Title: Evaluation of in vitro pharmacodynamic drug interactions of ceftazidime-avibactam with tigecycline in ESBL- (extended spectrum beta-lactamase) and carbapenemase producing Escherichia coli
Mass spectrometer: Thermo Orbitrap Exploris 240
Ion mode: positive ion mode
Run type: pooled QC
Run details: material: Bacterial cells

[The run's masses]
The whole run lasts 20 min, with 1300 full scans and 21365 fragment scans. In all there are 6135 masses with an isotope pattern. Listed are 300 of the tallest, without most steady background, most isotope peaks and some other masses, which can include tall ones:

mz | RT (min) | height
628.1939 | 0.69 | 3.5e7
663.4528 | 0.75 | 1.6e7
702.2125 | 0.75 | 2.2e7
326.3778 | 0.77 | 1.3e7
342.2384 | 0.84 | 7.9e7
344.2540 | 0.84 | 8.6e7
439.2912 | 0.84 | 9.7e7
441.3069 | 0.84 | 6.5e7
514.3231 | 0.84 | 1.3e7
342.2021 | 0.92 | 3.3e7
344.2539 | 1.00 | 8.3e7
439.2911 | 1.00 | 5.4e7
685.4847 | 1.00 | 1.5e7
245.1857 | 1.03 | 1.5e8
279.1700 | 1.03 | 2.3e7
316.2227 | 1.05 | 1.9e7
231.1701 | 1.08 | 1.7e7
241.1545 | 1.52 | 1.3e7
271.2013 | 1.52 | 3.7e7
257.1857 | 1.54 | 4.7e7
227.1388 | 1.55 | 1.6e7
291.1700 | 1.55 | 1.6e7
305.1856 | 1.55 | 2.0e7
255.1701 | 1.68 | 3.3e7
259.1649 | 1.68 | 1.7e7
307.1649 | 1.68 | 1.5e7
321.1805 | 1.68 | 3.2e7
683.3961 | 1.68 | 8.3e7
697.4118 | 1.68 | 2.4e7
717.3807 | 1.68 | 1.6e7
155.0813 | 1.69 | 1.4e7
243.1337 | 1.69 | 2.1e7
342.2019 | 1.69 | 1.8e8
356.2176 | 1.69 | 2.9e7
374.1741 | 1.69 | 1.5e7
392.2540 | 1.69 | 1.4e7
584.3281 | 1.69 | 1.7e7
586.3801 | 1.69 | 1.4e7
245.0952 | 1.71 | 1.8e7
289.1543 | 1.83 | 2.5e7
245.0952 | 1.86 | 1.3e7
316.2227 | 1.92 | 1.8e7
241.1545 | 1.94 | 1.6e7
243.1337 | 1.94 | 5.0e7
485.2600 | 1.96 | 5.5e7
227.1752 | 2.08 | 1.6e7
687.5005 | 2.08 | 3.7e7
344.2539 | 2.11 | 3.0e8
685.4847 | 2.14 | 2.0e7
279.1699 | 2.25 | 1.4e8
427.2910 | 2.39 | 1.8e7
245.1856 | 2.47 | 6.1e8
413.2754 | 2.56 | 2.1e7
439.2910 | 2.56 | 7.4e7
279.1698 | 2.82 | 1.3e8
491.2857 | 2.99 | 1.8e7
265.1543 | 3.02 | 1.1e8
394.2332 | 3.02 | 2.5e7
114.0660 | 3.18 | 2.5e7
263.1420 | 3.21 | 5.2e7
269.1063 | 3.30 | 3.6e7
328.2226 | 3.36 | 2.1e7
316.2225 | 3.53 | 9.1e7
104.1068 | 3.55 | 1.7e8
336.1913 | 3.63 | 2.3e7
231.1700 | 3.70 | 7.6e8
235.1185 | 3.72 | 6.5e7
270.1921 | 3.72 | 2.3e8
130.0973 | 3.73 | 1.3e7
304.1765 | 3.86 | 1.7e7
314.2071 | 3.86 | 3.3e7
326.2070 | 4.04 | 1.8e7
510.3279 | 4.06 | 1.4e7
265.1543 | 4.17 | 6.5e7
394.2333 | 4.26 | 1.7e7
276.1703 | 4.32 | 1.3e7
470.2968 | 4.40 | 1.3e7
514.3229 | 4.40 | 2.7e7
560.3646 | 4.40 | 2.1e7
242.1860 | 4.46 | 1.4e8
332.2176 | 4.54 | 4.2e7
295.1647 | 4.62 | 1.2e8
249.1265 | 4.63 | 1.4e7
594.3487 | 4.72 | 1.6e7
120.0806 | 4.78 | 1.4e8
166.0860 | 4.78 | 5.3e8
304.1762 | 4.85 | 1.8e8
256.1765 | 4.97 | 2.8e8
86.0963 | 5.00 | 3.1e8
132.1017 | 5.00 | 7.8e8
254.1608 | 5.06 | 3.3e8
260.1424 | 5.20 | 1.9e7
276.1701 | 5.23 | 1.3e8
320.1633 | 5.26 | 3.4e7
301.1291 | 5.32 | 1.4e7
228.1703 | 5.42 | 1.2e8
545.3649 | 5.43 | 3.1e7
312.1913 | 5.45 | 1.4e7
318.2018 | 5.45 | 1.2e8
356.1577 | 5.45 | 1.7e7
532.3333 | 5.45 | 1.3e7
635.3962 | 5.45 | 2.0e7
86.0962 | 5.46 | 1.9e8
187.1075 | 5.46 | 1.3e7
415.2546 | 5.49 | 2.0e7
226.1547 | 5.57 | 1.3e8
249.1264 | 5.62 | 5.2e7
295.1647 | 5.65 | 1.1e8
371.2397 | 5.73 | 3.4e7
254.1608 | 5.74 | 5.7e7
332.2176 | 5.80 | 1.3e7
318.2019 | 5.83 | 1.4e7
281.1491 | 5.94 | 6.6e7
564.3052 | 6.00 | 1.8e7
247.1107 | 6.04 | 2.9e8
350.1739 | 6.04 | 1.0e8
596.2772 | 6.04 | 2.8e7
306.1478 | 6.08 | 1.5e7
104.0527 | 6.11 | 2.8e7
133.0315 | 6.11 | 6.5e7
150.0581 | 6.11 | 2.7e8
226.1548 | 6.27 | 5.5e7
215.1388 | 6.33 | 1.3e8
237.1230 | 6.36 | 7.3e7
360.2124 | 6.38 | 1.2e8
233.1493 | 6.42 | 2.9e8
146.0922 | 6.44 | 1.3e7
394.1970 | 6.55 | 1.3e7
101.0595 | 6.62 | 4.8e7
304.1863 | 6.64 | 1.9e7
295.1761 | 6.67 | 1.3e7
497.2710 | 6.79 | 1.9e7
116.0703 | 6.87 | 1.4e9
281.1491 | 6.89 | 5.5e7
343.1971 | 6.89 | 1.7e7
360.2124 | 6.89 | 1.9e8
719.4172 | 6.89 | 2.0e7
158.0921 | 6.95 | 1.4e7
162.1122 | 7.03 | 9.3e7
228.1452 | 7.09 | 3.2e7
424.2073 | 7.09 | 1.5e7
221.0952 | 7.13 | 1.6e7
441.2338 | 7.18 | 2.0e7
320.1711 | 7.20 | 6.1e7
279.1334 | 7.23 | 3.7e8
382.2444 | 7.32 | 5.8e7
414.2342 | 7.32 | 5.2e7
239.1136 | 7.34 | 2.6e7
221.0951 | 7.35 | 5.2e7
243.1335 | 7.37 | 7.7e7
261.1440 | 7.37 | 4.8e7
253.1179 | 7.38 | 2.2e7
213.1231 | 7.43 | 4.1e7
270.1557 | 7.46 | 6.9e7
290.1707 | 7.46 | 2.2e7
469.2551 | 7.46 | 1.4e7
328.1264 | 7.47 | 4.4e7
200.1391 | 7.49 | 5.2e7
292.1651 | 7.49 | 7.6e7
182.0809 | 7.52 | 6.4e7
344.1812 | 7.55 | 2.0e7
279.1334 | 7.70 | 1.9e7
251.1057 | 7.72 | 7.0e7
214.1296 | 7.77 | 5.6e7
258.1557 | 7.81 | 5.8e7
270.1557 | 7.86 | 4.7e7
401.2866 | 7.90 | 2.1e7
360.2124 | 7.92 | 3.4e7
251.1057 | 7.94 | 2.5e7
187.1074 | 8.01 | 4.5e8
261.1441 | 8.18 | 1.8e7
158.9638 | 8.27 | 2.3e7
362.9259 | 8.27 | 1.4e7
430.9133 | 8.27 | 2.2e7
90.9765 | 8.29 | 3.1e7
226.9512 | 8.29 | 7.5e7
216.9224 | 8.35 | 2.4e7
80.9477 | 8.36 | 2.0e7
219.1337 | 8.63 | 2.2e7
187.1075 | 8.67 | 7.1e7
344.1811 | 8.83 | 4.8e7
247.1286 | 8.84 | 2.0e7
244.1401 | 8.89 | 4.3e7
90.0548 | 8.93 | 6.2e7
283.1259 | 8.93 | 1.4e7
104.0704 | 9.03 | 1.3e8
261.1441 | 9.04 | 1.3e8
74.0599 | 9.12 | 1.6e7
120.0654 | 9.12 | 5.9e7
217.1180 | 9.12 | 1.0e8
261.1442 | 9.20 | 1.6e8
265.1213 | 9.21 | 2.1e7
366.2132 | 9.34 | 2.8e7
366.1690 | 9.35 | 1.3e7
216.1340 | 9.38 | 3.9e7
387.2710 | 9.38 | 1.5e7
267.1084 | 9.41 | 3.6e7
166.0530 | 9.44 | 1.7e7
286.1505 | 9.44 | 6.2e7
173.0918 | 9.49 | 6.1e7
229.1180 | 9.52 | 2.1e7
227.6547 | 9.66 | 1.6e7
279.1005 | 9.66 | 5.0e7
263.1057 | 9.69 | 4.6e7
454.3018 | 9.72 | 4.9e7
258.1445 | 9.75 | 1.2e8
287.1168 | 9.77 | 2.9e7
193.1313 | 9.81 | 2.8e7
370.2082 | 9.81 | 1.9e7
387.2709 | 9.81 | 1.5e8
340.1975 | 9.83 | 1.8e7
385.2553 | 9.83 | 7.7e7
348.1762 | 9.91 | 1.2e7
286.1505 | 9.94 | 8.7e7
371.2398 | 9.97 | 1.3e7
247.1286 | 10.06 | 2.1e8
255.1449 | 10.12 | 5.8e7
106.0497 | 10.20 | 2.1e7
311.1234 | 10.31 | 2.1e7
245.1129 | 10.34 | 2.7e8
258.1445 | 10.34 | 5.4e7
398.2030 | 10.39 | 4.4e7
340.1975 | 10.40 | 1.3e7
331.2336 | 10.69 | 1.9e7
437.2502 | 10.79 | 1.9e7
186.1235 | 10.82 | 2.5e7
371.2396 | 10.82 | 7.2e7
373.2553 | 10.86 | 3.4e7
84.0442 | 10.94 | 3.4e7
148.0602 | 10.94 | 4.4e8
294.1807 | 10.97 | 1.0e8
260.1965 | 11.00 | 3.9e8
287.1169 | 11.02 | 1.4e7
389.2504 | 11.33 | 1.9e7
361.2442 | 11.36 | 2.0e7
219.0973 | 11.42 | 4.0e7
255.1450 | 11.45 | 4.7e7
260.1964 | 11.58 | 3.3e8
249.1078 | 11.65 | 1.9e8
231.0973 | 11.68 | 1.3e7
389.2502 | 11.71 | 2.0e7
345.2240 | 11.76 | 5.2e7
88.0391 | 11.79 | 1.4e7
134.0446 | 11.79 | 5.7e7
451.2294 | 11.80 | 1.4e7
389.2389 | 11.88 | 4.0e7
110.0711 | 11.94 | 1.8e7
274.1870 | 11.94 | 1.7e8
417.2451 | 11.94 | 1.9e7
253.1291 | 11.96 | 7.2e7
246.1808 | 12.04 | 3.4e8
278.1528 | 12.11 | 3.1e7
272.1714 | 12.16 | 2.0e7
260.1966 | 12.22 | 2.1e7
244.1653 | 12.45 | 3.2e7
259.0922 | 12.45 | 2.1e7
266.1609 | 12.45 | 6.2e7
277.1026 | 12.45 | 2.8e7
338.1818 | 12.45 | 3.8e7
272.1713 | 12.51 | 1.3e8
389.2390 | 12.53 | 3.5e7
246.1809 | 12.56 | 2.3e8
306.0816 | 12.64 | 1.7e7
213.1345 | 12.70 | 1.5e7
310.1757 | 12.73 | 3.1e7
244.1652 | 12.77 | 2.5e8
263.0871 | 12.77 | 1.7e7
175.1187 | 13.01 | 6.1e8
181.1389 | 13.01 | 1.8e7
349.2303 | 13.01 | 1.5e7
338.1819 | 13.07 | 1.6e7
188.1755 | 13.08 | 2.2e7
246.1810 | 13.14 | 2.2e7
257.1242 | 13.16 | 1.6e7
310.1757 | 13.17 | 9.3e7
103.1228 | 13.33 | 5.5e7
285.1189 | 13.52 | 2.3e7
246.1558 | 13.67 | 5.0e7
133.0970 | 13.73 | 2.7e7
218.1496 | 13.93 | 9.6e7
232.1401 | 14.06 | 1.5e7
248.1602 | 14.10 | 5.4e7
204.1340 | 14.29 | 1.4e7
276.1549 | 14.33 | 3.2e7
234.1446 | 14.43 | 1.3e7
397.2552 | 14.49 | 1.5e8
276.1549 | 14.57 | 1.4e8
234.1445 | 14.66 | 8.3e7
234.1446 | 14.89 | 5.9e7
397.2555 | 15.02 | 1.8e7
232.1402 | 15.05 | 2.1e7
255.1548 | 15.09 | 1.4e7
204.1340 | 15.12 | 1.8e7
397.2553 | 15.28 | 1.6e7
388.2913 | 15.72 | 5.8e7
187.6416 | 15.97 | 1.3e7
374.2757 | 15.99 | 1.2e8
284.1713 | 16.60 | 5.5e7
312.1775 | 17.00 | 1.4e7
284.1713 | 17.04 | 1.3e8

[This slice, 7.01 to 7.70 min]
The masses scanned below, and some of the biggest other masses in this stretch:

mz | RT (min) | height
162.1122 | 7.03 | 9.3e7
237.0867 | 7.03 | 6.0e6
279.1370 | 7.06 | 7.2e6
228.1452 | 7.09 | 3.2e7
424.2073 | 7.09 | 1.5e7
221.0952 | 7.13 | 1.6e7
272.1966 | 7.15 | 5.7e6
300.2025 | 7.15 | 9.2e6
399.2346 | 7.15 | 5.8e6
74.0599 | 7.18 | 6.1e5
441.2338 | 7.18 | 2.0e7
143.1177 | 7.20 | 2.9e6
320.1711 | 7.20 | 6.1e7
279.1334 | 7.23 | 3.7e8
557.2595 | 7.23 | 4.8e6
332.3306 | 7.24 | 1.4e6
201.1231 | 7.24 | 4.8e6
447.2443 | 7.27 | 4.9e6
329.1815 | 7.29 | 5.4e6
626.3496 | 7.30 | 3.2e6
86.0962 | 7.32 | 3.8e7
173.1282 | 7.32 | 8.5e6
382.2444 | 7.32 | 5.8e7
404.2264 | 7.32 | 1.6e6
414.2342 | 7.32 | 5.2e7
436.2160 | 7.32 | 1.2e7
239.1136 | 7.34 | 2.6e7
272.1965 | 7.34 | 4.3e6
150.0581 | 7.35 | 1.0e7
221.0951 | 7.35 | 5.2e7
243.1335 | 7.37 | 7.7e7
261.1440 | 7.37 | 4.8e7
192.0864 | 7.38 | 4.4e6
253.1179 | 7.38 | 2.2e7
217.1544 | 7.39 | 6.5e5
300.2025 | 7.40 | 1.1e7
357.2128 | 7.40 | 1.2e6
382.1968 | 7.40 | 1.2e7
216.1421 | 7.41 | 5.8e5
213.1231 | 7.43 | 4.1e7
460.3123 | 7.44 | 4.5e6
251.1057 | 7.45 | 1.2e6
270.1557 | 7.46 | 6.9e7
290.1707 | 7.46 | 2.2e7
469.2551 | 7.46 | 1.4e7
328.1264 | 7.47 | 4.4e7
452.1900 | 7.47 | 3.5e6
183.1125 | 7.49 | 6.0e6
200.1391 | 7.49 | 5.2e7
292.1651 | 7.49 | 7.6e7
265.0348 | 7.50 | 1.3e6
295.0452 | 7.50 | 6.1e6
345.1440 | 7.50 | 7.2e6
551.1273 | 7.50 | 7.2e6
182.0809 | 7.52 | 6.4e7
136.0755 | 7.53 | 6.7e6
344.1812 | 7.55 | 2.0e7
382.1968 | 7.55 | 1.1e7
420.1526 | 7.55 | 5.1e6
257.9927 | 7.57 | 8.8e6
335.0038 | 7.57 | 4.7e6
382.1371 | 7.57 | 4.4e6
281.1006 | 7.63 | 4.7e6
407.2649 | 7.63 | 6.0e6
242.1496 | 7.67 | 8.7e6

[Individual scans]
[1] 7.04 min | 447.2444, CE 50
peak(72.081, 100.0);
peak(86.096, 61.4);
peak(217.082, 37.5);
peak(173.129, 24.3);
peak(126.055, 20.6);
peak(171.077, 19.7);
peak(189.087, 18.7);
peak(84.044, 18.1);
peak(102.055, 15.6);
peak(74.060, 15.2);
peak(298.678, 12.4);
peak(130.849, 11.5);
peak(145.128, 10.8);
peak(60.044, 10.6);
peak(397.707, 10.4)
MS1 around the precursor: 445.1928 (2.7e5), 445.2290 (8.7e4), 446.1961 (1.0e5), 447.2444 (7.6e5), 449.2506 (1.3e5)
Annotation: Ion C19H35N4O8+, likely [M+H]+ of C19H34N4O8; structure open.
Peaks:
  217.082 C8H13N2O5+
  189.087 C7H13N2O4+
  171.077 C7H11N2O3+
  126.055 C6H8NO2+
  102.055 C4H8NO2+
  86.096 C5H12N+
  84.044 C4H6NO+
  74.060 C3H8NO+
  72.081 C4H10N+
  60.044 C2H6NO+

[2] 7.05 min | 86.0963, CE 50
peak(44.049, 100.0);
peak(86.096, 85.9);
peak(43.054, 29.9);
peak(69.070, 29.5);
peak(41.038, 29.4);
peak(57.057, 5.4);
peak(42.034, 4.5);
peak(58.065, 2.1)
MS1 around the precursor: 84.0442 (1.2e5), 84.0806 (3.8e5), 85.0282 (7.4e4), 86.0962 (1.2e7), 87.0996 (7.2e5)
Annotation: Ion formula C5H12N+; adduct and structure open. Possibly formed in the source.
Peaks:
  86.096 C5H12N+ (precursor)
  69.070 C5H9+ loss of NH3
  44.049 C2H6N+ loss of C3H6
  43.054 C3H7+ loss of C2H5N
  42.034 C2H4N+ loss of C3H8
  41.038 C3H5+ loss of C2H7N

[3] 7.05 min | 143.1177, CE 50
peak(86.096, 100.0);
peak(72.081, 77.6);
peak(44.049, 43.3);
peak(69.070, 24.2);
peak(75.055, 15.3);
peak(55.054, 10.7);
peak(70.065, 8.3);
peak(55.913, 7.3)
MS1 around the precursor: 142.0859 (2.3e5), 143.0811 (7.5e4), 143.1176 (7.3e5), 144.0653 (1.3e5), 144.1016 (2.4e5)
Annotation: Ion formula C7H15N2O+; adduct and structure open.
Peaks:
  86.096 C5H12N+ loss of C2H3NO
  75.055 C2H7N2O+ loss of C5H8
  72.081 C4H10N+ loss of C3H5NO
  70.065 C4H8N+ loss of C3H7NO
  69.070 C5H9+ loss of C2H6N2O
  55.054 C4H7+ loss of C3H8N2O
  44.049 C2H6N+ loss of C5H9NO

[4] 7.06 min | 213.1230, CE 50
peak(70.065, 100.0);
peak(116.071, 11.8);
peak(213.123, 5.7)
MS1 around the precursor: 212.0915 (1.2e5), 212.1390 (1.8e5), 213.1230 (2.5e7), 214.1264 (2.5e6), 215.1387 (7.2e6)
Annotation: Tentatively Pro-Pro, O=C(O)C1CCCN1C(=O)C1CCCN1 or a related isomer (C10H16N2O3, [M+H]+).
Peaks:
  213.123 C10H17N2O3+ (precursor)
  116.071 C5H10NO2+ loss of C5H7NO
  70.065 C4H8N+

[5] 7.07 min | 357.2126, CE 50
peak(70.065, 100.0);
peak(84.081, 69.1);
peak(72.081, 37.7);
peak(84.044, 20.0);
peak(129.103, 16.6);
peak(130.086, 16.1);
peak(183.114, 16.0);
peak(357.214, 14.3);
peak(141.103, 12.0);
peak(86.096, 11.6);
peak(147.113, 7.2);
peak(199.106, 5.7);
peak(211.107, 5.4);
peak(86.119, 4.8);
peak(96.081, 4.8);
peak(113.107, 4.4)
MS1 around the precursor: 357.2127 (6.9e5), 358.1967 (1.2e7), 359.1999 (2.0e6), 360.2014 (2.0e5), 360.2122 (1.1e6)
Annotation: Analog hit: PyroGlu-Pro-Lys | NCCCCC(NC(=O)C1CCCN1C(=O)C1CCC(=O)N1)C(=O)O | [M+H]+ | delta +2.0157 | +H2. Formula C16H28N4O5, [M+H]+. Likely change: two more hydrogens (a reduced form). Treat the relationship as a lead only.
Peaks:
  357.214 C16H29N4O5+ (precursor)
  211.107 C10H15N2O3+
  147.113 C6H15N2O2+
  130.086 C6H12NO2+
  129.103 C6H13N2O+
  86.096 C5H12N+
  84.081 C5H10N+
  84.044 C4H6NO+
  72.081 C4H10N+
  70.065 C4H8N+

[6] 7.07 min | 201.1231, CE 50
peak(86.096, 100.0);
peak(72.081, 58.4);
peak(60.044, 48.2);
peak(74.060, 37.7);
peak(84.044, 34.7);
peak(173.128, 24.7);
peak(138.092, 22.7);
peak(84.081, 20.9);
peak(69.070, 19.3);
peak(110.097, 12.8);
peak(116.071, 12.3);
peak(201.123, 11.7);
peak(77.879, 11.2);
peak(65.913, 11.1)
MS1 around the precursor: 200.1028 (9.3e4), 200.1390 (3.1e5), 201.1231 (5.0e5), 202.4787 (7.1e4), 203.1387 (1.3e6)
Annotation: Ion formula C9H17N2O3+; adduct and structure open.
Peaks:
  201.123 C9H17N2O3+ (precursor)
  173.128 C8H17N2O2+ loss of CO
  138.092 C8H12NO+ loss of CH5NO2
  116.071 C5H10NO2+ loss of C4H7NO
  110.097 C7H12N+ loss of C2H5NO3
  86.096 C5H12N+
  84.081 C5H10N+
  84.044 C4H6NO+
  74.060 C3H8NO+
  72.081 C4H10N+
  69.070 C5H9+
  60.044 C2H6NO+

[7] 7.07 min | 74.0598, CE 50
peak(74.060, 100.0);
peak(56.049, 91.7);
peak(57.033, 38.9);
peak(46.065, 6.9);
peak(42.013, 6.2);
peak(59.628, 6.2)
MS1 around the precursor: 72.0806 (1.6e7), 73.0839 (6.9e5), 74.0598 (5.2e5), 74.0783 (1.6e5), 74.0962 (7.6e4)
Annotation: Ion C3H8NO+, likely [M+H]+ of C3H7NO; structure open.
Peaks:
  74.060 C3H8NO+ (precursor)
  57.033 C3H5O+ loss of NH3
  56.049 C3H6N+ loss of H2O
  46.065 C2H8N+ loss of CO
Candidates for C3H7NO [M+H]+, with the chance of each:
  Aminoacetone, CC(=O)CN 0.39
  Propanamide, CCC(N)=O 0.09
  2-aminoprop-2-en-1-ol, C=C(N)CO 0.03
  other 0.49

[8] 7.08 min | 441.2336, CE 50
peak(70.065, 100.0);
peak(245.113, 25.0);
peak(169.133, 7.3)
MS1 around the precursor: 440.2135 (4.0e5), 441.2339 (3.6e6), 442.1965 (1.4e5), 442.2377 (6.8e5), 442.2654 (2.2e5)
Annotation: Ion C20H33N4O7+, likely [M+H]+ of C20H32N4O7; structure open. Class: Polypeptides.
Peaks:
  245.113 C10H17N2O5+
  169.133 C9H17N2O+
  70.065 C4H8N+
Candidates for C20H32N4O7 [M+H]+, with the chance of each:
  CC(C)C(NC(=O)C1CCCN1)C(=O)N1CCCC1C(=O)NC(CCC(=O)O)C(=O)O (in silico) 0.16
  CC(C)C(N)C(=O)N1CCCC1C(=O)N1CCCC1C(=O)NC(CCC(=O)O)C(=O)O (in silico) 0.03
  other 0.81

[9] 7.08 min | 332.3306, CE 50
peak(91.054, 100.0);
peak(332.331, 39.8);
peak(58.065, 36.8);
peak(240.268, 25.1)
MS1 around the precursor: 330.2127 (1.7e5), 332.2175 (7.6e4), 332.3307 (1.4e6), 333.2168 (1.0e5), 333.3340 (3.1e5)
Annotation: Ion formula C23H42N+; adduct and structure open. Class: Benzene and substituted derivatives.
Peaks:
  332.331 C23H42N+ (precursor)
  240.268 C16H34N+ loss of C7H8
  91.054 C7H7+
  58.065 C3H8N+

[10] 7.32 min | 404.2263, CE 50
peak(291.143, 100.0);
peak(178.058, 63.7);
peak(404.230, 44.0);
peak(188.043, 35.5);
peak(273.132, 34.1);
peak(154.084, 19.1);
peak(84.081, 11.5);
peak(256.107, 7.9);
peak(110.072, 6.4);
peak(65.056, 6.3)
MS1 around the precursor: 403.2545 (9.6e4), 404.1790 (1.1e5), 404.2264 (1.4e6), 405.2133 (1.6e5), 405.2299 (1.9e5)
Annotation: Tentatively CCC(C)C(NC(=O)C(Cc1cnc[nH]1)NC(=O)C(N)CC(C)C)C(=O)O or a related isomer (C18H31N5O4, [M+Na]+).
Peaks:
  404.230 C18H31N5NaO4+ (precursor)
  291.143 C12H20N4NaO3+
  273.132 C12H18N4NaO2+
  188.043 C7H7N3NaO2+
  178.058 C6H9N3NaO2+
  154.084 C6H13NNaO2+
  84.081 C5H10N+

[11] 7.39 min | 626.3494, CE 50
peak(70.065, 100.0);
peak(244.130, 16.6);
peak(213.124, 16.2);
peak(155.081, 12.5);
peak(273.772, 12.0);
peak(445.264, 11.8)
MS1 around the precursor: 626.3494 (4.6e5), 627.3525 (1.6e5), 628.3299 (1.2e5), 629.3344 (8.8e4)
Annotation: Low-mass fragments fit 155.081 C7H11N2O2+, 70.065 C4H8N+.

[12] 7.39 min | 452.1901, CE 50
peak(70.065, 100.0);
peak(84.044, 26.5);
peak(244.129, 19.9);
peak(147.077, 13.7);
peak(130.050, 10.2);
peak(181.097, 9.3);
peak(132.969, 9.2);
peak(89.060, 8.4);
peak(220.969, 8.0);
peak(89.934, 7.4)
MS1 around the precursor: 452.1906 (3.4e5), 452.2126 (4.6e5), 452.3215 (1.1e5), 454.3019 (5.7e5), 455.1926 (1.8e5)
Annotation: Tentatively CC(N)C(=O)NC(C(=O)NCC(=O)N1CCCC1C(=O)NC(C)C(=O)O)C(C)C or a related isomer (C18H31N5O6, [M+K]+). Another ion of the same compound would help confirm this. The spectrum may be mixed.
Peaks:
  244.129 C10H18N3O4+
  181.097 C9H13N2O2+
  147.077 C5H11N2O3+
  130.050 C5H8NO3+
  89.060 C4H9O2+
  84.044 C4H6NO+
  70.065 C4H8N+

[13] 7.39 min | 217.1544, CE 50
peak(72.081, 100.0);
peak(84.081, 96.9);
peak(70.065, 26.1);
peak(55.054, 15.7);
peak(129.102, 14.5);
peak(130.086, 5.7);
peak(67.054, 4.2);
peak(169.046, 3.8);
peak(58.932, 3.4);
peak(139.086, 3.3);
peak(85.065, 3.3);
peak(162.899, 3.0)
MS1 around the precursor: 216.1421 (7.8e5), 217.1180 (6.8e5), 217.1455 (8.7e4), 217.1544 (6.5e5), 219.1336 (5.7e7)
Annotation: Ion C10H21N2O3+, likely [M+H]+ of C10H20N2O3; structure open. The spectrum may be mixed.
Peaks:
  130.086 C6H12NO2+ loss of C4H9NO
  129.102 C6H13N2O+ loss of C4H8O2
  84.081 C5H10N+
  72.081 C4H10N+
  70.065 C4H8N+
  67.054 C5H7+
  55.054 C4H7+
Candidates for C10H20N2O3 [M+H]+, with the chance of each:
  Valylvaline, CC(C)C(N)C(=O)NC(C(=O)O)C(C)C 0.12
  other 0.88

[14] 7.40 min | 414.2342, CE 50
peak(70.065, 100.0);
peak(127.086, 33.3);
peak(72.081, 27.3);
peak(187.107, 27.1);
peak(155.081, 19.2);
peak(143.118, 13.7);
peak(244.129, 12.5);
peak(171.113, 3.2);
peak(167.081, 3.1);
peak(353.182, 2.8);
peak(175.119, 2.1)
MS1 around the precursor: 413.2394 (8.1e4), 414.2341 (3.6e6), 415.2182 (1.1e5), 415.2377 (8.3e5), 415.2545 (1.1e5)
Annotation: Tentatively CC(N)C(=O)NC(C(=O)NCC(=O)N1CCCC1C(=O)NC(C)C(=O)O)C(C)C or a related isomer (C18H31N5O6, [M+H]+).
Peaks:
  244.129 C10H18N3O4+
  187.107 C8H15N2O3+
  155.081 C7H11N2O2+
  143.118 C7H15N2O+
  127.086 C6H11N2O+
  72.081 C4H10N+
  70.065 C4H8N+
Candidates for C18H31N5O6 [M+H]+, with the chance of each:
  CC(N)C(=O)NC(C(=O)NCC(=O)N1CCCC1C(=O)NC(C)C(=O)O)C(C)C 0.39
  CC(NC(=O)C1CCCN1C(=O)CNC(=O)C(C)NC(=O)C(N)C(C)C)C(=O)O (in silico) 0.03
  other 0.58

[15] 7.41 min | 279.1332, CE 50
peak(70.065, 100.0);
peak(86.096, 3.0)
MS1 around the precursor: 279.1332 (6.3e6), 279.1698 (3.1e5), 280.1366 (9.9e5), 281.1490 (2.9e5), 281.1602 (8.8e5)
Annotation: Tentative composition C14H19N2O4+.
Peaks:
  70.065 C4H8N+
Candidates for C14H18N2O4 [M+H]+, with the chance of each:
  prolyltyrosine, O=C(O)C(Cc1ccc(O)cc1)NC(=O)C1CCCN1 0.44
  other 0.56

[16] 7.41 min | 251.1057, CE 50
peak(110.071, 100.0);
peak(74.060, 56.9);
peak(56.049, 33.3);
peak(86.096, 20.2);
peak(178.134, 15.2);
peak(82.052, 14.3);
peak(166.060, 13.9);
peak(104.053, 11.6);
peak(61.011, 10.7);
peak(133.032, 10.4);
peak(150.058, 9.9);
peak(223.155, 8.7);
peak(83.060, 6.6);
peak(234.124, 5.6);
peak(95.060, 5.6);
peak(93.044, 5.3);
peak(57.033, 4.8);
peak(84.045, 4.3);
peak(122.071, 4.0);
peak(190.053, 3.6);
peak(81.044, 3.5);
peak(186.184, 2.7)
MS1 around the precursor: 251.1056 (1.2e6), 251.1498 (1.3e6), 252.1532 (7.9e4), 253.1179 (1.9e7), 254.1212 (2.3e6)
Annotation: Tentative composition C9H19N2O4S+. Class: Carboxylic acids and derivatives. The spectrum may be mixed.
Peaks:
  150.058 C5H12NO2S+
  133.032 C5H9O2S+
  104.053 C4H10NS+
  95.060 C5H7N2+
  93.044 C5H5N2+
  86.096 C5H12N+
  84.045 C4H6NO+
  83.060 C4H7N2+
  74.060 C3H8NO+
  61.011 C2H5S+
  57.033 C3H5O+
  56.049 C3H6N+

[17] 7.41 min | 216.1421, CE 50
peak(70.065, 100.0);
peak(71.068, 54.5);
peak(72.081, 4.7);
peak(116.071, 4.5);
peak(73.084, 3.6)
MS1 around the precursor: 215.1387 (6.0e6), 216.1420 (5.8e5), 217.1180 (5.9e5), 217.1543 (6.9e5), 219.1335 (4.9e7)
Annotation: Likely H-Pro-Val-OH, CC(C)C(NC(=O)C1CCCN1)C(=O)O or a close isomer (C10H18N2O3, [M+H]+). The selected precursor is its M+1 isotope peak.

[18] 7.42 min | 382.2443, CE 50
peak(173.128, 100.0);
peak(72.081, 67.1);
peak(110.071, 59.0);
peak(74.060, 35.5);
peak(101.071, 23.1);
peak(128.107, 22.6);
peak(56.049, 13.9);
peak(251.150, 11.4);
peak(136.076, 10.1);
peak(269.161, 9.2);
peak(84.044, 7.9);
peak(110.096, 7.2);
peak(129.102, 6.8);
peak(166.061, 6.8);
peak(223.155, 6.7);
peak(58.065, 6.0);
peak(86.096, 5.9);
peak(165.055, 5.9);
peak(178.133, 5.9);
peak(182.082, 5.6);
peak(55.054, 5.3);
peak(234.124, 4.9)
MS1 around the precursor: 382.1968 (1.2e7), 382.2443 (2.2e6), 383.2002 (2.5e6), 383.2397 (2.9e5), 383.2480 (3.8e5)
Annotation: Appears at about the same time as scan 10, and together they fit one molecule, C18H31N5O4, as [M+Na]+ there and [M+H]+ here. From this scan alone: Tentatively CCC(C)C(N)C(=O)NC(Cc1cnc[nH]1)C(=O)NC(CC(C)C)C(=O)O or a related isomer (C18H31N5O4, [M+H]+). The spectrum may be mixed.
Peaks:
  269.161 C12H21N4O3+
  251.150 C12H19N4O2+
  234.124 C12H16N3O2+
  223.155 C11H19N4O+
  182.082 C9H12NO3+
  178.133 C10H16N3+
  173.128 C8H17N2O2+
  166.061 C7H8N3O2+
  165.055 C9H9O3+
  136.076 C8H10NO+
  129.102 C6H13N2O+
  128.107 C7H14NO+
  110.096 C7H12N+
  110.071 C5H8N3+
  101.071 C4H9N2O+
  86.096 C5H12N+
  84.044 C4H6NO+
  74.060 C3H8NO+
  72.081 C4H10N+
  58.065 C3H8N+
  56.049 C3H6N+
  55.054 C4H7+

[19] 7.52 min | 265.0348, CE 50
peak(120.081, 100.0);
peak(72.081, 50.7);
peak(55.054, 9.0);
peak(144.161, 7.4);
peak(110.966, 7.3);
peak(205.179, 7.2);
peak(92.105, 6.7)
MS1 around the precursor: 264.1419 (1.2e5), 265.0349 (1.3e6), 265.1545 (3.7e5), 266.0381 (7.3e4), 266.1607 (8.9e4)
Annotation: Low-mass fragments fit 55.054 C4H7+.

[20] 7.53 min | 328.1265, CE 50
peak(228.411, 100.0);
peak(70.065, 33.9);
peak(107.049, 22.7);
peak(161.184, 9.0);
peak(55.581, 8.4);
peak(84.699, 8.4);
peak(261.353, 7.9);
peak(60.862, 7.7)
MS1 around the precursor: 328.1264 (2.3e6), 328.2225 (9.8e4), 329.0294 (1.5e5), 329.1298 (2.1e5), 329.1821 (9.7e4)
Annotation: Ion formula C12H23KN3O5+; adduct and structure open. Another ion of the same compound would help confirm this. Some main peaks are unassigned, so the spectrum may be mixed.

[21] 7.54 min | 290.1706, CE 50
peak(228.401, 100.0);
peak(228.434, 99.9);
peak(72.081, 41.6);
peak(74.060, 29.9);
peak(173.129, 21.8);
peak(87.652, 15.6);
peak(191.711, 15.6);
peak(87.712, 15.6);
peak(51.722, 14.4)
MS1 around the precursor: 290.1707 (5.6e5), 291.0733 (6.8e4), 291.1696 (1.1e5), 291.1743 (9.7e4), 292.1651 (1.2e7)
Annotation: Ion formula C12H24N3O5+; adduct and structure open. Some main peaks are unassigned, so the spectrum may be mixed.

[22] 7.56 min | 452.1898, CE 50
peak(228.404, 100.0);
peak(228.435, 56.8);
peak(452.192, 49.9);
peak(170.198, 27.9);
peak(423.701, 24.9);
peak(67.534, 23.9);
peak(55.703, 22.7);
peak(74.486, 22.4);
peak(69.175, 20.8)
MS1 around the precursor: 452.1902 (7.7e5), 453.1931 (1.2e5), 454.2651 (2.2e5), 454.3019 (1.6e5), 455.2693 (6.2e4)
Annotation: Ion formula C18H31KN5O6+; adduct and structure open. Another ion of the same compound would help confirm this. Some main peaks are unassigned, so the spectrum may be mixed.

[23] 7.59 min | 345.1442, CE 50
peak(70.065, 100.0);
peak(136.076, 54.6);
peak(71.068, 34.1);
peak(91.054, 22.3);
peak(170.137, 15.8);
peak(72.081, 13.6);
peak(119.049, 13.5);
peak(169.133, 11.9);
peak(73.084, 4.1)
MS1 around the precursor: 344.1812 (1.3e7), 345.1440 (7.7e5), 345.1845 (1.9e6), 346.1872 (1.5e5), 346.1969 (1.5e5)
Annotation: Likely Tyr-Tyr, NC(Cc1ccc(O)cc1)C(=O)NC(Cc1ccc(O)cc1)C(=O)O or a close isomer (C18H20N2O5, [M+H]+). The spectrum may be mixed.
Peaks:
  136.076 C8H10NO+
  119.049 C8H7O+
  91.054 C7H7+
  72.081 C4H10N+
  70.065 C4H8N+

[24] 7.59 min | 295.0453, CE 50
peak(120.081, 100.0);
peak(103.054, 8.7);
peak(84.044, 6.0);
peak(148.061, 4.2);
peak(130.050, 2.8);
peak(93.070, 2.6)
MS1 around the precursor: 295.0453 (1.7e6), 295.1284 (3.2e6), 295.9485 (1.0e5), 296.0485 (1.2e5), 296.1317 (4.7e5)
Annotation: Low-mass fragments fit 103.054 C8H7+, 84.044 C4H6NO+. The spectrum may be mixed.

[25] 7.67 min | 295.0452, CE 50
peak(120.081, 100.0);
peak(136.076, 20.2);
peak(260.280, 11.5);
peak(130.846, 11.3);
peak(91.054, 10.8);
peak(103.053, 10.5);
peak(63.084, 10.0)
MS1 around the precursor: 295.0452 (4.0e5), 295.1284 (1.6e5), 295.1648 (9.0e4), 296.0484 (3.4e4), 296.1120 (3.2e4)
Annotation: Low-mass fragments fit 91.054 C7H7+.

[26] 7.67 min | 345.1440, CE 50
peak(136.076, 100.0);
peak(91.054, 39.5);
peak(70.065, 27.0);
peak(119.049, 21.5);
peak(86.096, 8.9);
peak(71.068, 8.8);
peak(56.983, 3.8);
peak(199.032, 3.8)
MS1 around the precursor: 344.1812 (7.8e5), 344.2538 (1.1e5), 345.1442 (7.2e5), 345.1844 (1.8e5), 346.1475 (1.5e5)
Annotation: Likely Tyr-Tyr, NC(Cc1ccc(O)cc1)C(=O)NC(Cc1ccc(O)cc1)C(=O)O or a close isomer (C18H20N2O5, [M+H]+). Class: Carboxylic acids and derivatives.
Peaks:
  136.076 C8H10NO+
  119.049 C8H7O+
  91.054 C7H7+
  86.096 C5H12N+
  70.065 C4H8N+

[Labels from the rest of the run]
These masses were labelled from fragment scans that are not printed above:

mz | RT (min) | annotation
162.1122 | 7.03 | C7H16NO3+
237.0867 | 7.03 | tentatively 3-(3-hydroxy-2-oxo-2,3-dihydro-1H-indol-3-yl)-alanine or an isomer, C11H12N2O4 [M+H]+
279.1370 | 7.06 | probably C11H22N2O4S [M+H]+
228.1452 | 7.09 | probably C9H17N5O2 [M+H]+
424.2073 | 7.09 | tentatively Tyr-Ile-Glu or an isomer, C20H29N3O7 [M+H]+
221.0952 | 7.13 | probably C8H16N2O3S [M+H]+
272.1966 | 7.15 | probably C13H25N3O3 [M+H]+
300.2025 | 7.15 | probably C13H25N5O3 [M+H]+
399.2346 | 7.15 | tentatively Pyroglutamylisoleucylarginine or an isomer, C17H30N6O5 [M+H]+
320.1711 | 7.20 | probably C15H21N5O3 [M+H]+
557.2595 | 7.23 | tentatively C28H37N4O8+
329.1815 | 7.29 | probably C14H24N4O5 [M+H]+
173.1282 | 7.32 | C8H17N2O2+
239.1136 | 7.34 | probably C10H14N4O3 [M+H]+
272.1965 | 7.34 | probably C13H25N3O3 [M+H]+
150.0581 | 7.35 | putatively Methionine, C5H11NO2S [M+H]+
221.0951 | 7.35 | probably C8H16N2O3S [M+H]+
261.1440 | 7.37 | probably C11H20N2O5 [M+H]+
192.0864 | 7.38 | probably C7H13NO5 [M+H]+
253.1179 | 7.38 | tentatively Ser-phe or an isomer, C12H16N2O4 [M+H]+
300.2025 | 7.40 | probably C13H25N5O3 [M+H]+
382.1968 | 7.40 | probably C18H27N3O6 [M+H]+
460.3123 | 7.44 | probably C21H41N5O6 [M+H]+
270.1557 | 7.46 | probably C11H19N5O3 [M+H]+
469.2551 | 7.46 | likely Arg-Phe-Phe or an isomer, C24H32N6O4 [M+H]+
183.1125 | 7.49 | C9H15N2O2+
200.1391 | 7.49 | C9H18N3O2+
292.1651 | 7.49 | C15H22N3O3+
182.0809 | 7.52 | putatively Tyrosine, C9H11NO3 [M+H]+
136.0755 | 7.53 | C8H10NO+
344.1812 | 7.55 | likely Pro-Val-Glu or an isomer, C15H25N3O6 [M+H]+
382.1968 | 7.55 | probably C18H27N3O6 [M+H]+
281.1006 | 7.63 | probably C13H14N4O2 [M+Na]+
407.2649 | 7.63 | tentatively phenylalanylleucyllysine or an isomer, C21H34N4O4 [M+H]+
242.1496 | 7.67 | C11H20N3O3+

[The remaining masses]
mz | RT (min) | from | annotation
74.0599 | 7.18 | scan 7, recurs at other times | probably C3H7NO [M+H]+ (perhaps background, or a peak's tail)
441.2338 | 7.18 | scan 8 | probably C20H32N4O7 [M+H]+
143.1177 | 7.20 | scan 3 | C7H15N2O+
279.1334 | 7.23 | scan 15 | tentatively C14H19N2O4+
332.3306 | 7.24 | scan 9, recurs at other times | C23H42N+ (perhaps background, or a peak's tail)
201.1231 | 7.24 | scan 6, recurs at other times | C9H17N2O3+ (perhaps background, or a peak's tail)
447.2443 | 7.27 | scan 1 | probably C19H34N4O8 [M+H]+
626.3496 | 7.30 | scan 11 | unassigned
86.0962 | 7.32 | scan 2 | C5H12N+
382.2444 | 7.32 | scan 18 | tentatively CCC(C)C(N)C(=O)NC(Cc1cnc[nH]1)C(=O)NC(CC(C)C)C(=O)O or an isomer, C18H31N5O4 [M+H]+ (the spectrum may be mixed)
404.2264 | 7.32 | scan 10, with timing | tentatively CCC(C)C(NC(=O)C(Cc1cnc[nH]1)NC(=O)C(N)CC(C)C)C(=O)O or an isomer, C18H31N5O4 [M+Na]+, though it may just be [M+Na]+ of the molecule that gives 382.2444 (C18H31N5O4)
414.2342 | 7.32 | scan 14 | tentatively CC(N)C(=O)NC(C(=O)NCC(=O)N1CCCC1C(=O)NC(C)C(=O)O)C(C)C or an isomer, C18H31N5O6 [M+H]+
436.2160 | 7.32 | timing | probably [M+Na]+ of the molecule that gives 414.2342 (C18H31N5O6)
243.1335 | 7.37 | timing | probably [M+H-H2O]+ of the molecule that gives 261.1440 (C11H20N2O5)
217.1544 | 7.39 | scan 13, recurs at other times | probably C10H20N2O3 [M+H]+ (the spectrum may be mixed) (perhaps background, or a peak's tail)
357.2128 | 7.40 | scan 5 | probably C16H28N4O5 [M+H]+
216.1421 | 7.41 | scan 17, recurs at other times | perhaps an isotope peak of C10H19N2O3+ (perhaps background, or a peak's tail)
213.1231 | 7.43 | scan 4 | tentatively Pro-Pro or an isomer, C10H16N2O3 [M+H]+
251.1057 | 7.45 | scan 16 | tentatively C9H19N2O4S+ (the spectrum may be mixed)
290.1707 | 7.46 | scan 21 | probably C12H24N3O5+ (the spectrum may be mixed)
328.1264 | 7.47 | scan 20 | probably C12H23KN3O5+ (the spectrum may be mixed)
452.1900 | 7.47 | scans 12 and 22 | tentatively CC(N)C(=O)NC(C(=O)NCC(=O)N1CCCC1C(=O)NC(C)C(=O)O)C(C)C or an isomer, C18H31N5O6 [M+K]+ (the spectrum may be mixed)
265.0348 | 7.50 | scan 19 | unassigned
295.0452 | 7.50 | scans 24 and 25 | unassigned
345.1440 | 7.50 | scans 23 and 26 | likely Tyr-Tyr or an isomer, C18H20N2O5 [M+H]+ (the spectrum may be mixed)
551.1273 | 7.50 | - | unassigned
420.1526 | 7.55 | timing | probably [M+K]+ of the molecule that gives 382.1968 (C18H27N3O6)
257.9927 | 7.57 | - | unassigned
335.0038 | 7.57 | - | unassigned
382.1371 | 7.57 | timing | probably [M+K]+ of the molecule that gives 344.1812 (likely Pro-Val-Glu or an isomer)

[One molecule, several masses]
- At 7.32 min, 2 masses probably come from one molecule, tentatively CC(N)C(=O)NC(C(=O)NCC(=O)N1CCCC1C(=O)NC(C)C(=O)O)C(C)C or an isomer (C18H31N5O6): 414.2342 [M+H]+ and 436.2160 [M+Na]+.
- At 7.37 min, 2 masses probably come from one molecule, C11H20N2O5: 261.1440 [M+H]+ and 243.1335 [M+H-H2O]+.
- At 7.55 min, 2 masses probably come from one molecule, likely Pro-Val-Glu or an isomer (C15H25N3O6): 344.1812 [M+H]+ and 382.1371 [M+K]+.
- At 7.55 min, 2 masses probably come from one molecule, C18H27N3O6: 382.1968 [M+H]+ and 420.1526 [M+K]+.